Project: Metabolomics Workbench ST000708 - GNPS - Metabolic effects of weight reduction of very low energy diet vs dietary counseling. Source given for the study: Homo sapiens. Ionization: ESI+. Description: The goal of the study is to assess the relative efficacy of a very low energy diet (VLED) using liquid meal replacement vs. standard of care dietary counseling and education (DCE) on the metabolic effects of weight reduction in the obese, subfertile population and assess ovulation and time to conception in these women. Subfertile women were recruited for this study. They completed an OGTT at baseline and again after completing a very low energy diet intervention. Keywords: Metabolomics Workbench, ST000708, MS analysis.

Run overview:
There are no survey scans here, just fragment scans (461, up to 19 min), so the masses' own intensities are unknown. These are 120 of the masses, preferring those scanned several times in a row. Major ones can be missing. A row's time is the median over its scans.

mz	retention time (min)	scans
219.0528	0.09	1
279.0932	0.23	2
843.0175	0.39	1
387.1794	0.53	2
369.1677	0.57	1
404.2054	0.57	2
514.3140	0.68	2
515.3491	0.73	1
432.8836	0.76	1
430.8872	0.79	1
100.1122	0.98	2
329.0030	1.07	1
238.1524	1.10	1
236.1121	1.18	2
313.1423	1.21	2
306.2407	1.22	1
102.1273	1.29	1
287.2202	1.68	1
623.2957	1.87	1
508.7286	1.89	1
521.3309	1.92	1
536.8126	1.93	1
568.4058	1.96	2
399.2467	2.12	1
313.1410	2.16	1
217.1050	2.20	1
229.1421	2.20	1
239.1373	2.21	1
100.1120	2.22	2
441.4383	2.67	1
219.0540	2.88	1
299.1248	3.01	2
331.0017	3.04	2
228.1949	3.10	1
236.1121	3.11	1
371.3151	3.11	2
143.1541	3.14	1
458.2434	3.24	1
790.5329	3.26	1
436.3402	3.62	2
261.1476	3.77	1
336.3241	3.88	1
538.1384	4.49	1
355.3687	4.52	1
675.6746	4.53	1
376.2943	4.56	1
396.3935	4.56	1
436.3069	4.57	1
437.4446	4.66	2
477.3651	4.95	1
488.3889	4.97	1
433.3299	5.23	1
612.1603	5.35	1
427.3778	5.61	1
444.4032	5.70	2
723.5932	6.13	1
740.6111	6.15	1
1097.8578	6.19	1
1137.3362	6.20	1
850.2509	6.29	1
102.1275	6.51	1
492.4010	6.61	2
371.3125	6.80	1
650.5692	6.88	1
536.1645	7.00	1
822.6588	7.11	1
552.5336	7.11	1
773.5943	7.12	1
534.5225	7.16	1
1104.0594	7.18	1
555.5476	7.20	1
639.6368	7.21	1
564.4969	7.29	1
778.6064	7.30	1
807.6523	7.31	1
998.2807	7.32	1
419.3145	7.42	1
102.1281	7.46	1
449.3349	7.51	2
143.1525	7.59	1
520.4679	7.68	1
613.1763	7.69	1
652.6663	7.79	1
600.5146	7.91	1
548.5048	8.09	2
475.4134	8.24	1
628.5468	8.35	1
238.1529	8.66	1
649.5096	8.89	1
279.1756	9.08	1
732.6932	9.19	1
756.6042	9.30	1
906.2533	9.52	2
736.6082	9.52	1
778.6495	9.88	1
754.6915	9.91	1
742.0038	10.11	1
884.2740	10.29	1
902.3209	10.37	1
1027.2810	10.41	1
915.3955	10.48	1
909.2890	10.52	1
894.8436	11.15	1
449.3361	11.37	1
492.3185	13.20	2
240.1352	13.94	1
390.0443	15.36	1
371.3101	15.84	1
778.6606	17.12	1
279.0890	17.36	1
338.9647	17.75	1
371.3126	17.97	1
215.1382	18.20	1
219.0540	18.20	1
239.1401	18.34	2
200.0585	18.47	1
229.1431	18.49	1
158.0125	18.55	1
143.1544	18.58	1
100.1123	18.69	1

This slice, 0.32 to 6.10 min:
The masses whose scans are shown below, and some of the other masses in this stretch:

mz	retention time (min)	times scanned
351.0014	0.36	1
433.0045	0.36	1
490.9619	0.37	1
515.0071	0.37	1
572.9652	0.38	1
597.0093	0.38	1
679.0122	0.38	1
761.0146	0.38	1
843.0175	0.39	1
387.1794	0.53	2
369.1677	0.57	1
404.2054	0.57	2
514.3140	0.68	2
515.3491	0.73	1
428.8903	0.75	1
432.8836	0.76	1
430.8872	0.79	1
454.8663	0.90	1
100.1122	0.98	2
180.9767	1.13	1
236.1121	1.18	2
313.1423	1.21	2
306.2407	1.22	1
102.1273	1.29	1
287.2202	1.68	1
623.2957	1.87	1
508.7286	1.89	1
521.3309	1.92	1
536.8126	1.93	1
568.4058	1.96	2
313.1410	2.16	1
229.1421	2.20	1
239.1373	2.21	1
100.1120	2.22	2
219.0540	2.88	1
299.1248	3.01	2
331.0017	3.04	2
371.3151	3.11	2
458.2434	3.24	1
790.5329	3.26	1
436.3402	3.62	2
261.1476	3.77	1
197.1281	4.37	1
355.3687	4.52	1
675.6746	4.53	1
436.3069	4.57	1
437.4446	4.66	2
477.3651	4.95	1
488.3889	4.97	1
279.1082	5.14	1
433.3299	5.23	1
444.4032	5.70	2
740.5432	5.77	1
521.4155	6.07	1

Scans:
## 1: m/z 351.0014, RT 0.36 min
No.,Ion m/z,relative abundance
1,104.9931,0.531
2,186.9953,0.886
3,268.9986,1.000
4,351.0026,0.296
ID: Likely salt cluster ion: C8H12O8Na5+.

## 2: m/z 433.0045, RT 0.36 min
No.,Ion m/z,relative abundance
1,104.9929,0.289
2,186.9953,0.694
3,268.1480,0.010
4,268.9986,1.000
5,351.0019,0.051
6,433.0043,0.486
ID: Likely salt cluster ion: C10H15O10Na6+.

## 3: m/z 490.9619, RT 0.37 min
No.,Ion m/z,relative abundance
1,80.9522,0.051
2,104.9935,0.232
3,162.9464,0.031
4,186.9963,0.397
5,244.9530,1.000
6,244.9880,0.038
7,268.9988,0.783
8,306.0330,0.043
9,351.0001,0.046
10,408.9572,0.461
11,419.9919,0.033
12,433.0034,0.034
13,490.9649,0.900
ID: Likely salt cluster ion: C10H15O10ClNa7+.

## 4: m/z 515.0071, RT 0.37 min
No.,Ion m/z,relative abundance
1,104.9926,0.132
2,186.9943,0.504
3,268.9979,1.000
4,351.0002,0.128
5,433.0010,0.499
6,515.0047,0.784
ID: Likely salt cluster ion: C12H18O12Na7+.

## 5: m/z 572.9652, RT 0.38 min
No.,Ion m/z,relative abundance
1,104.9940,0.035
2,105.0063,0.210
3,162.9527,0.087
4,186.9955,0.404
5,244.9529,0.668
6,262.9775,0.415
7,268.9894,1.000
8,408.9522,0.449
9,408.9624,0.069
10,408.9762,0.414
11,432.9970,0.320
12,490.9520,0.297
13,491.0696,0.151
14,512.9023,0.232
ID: Likely inorganic or metal-containing ion. A better scan would help confirm this.

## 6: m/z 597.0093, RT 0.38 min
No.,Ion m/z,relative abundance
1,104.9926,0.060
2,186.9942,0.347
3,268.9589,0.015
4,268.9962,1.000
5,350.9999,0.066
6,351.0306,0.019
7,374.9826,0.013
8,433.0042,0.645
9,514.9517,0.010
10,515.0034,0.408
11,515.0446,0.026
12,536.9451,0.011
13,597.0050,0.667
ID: Likely salt cluster ion: C14H21O14Na8+.

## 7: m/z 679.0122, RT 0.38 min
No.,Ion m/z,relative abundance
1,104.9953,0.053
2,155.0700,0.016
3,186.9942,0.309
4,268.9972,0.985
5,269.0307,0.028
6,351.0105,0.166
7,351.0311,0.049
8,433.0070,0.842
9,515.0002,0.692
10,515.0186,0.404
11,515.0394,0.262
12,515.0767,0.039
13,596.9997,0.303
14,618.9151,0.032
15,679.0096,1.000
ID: Likely salt cluster ion: C16H24O16Na9+.

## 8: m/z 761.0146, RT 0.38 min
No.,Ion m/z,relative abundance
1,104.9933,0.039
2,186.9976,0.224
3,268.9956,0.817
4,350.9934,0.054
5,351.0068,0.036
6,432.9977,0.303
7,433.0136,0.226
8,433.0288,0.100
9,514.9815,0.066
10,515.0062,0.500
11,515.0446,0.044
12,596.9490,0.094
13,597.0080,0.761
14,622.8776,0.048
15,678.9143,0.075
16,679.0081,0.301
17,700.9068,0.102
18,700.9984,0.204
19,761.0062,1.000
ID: Likely salt cluster ion: C18H27O18Na10+.

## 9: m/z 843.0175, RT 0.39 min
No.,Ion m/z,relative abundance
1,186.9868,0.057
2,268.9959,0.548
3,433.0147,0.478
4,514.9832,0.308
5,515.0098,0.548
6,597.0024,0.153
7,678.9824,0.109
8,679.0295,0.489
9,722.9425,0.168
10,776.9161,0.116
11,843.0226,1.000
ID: Likely salt cluster ion: C20H30O20Na11+. A better scan would help confirm this.

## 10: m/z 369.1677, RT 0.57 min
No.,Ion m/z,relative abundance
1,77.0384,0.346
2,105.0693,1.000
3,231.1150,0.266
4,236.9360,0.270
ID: Composition C22H25O5+; not identified further. This ion alone may not settle the call.
Peak assignments:
  m/z 105.0693 C8H9+
  m/z 77.0384 C6H5+

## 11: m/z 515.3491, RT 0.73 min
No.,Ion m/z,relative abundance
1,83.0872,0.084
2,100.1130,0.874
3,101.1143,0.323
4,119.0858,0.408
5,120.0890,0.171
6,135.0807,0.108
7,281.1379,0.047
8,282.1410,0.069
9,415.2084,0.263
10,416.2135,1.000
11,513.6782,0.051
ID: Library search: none. No confident formula. Small ions: 135.0807 C9H11O+, 119.0858 C9H11+.

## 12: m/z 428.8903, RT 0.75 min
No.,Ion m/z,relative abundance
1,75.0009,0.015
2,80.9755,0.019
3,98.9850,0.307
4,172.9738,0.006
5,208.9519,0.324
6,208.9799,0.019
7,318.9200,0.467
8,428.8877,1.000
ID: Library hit: Tris(1,3-dichloro-2-propyl) phosphate; C9H15Cl6O4P; [M+H]+; O=P(OC(CCl)CCl)(OC(CCl)CCl)OC(CCl)CCl. Belongs to Organic acids and derivatives / Organic phosphoric acids and derivatives.
Peak assignments:
  m/z 428.8877 C9H16Cl6O4P+ (precursor)
  m/z 208.9519 C3H8Cl2O4P+

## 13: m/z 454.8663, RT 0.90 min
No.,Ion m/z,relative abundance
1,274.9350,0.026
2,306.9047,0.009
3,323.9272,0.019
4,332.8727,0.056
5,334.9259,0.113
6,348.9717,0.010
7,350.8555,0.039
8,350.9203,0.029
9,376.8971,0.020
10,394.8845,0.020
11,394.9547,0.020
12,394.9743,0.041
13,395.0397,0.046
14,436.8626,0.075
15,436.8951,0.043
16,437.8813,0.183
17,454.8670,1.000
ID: Likely inorganic or metal-containing ion.

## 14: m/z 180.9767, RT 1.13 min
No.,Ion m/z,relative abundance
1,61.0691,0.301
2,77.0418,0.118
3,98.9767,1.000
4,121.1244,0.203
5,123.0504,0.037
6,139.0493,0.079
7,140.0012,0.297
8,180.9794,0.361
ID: Likely inorganic or metal-containing ion.

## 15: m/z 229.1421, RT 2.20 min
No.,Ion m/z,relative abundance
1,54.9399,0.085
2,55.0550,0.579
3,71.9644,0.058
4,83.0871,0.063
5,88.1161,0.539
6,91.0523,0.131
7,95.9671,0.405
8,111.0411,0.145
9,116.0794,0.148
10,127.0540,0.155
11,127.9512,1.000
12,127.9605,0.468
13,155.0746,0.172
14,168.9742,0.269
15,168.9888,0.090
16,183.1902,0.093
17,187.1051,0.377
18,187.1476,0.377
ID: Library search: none. No confident formula.

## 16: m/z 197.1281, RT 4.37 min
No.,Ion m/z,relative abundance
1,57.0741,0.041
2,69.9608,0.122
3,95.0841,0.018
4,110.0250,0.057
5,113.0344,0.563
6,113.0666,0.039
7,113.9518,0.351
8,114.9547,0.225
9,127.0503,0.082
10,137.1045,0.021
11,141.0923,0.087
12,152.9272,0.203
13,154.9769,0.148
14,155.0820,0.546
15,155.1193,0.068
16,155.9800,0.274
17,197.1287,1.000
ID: Tentative composition C10H17N2O2+. This spectrum alone may not be enough to confirm it.

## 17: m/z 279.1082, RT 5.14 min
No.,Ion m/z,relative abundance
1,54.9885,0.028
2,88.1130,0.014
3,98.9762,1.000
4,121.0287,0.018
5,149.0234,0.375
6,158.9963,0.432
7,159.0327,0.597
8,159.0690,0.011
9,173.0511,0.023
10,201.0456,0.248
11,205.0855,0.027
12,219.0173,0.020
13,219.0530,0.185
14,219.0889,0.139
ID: Likely metal adduct ion.

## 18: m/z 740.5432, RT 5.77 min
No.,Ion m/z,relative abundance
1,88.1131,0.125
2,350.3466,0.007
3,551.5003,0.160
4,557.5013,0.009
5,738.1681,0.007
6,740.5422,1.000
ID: Formula only (level 4): ion C38H79NO10P+; adduct uncertain.
Peak assignments:
  m/z 740.5422 C38H79NO10P+ (precursor)
  m/z 551.5003 C35H67O4+

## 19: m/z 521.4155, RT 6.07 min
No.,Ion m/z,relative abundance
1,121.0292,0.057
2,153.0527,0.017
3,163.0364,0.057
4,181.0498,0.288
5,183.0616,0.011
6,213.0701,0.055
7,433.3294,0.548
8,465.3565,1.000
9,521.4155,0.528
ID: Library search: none. Formula candidates: C32H57O5+, score 0.26.

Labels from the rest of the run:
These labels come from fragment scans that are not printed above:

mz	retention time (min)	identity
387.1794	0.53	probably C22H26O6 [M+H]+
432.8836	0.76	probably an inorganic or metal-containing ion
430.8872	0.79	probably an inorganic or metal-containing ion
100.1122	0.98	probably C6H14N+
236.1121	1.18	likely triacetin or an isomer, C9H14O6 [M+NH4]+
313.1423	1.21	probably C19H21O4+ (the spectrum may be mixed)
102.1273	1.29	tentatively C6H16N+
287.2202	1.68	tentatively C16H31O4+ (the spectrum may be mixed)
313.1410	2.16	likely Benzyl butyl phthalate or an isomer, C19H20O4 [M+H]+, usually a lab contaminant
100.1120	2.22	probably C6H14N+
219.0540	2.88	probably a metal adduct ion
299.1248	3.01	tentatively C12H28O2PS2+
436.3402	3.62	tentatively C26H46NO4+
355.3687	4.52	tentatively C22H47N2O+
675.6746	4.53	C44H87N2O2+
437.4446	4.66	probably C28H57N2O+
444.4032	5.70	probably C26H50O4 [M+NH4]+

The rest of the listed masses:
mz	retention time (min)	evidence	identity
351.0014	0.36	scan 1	probably a salt cluster ion
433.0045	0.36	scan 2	probably a salt cluster ion
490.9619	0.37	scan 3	probably a salt cluster ion
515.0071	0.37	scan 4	probably a salt cluster ion
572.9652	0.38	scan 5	probably an inorganic or metal-containing ion
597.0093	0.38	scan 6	probably a salt cluster ion
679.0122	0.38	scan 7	probably a salt cluster ion
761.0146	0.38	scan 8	probably a salt cluster ion
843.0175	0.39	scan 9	probably a salt cluster ion
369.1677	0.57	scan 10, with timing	probably [M+H-H2O]+ of the molecule that gives 387.1794 (C22H26O6)
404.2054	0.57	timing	probably [M+NH4]+ of the molecule that gives 387.1794 (C22H26O6)
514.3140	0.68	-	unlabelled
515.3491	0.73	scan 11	unlabelled
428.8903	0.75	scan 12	putatively Tris(1,3-dichloro-2-propyl) phosphate, C9H15Cl6O4P [M+H]+, usually a lab contaminant
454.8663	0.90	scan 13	probably an inorganic or metal-containing ion
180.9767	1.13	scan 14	probably an inorganic or metal-containing ion
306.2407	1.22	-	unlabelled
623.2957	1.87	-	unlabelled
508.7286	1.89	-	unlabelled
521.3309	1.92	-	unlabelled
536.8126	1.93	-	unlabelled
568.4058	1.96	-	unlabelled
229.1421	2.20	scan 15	unlabelled
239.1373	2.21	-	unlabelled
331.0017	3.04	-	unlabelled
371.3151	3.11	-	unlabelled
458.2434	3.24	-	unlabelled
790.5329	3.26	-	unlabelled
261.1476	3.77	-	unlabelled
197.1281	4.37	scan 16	tentatively C10H17N2O2+
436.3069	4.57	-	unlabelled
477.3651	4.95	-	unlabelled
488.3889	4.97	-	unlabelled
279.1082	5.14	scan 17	probably a metal adduct ion
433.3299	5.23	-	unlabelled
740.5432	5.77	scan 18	C38H79NO10P+
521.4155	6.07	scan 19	unlabelled

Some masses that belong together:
- At 0.53 min, 3 masses probably come from one molecule, C22H26O6: 387.1794 [M+H]+, 404.2054 [M+NH4]+ and 369.1677 [M+H-H2O]+.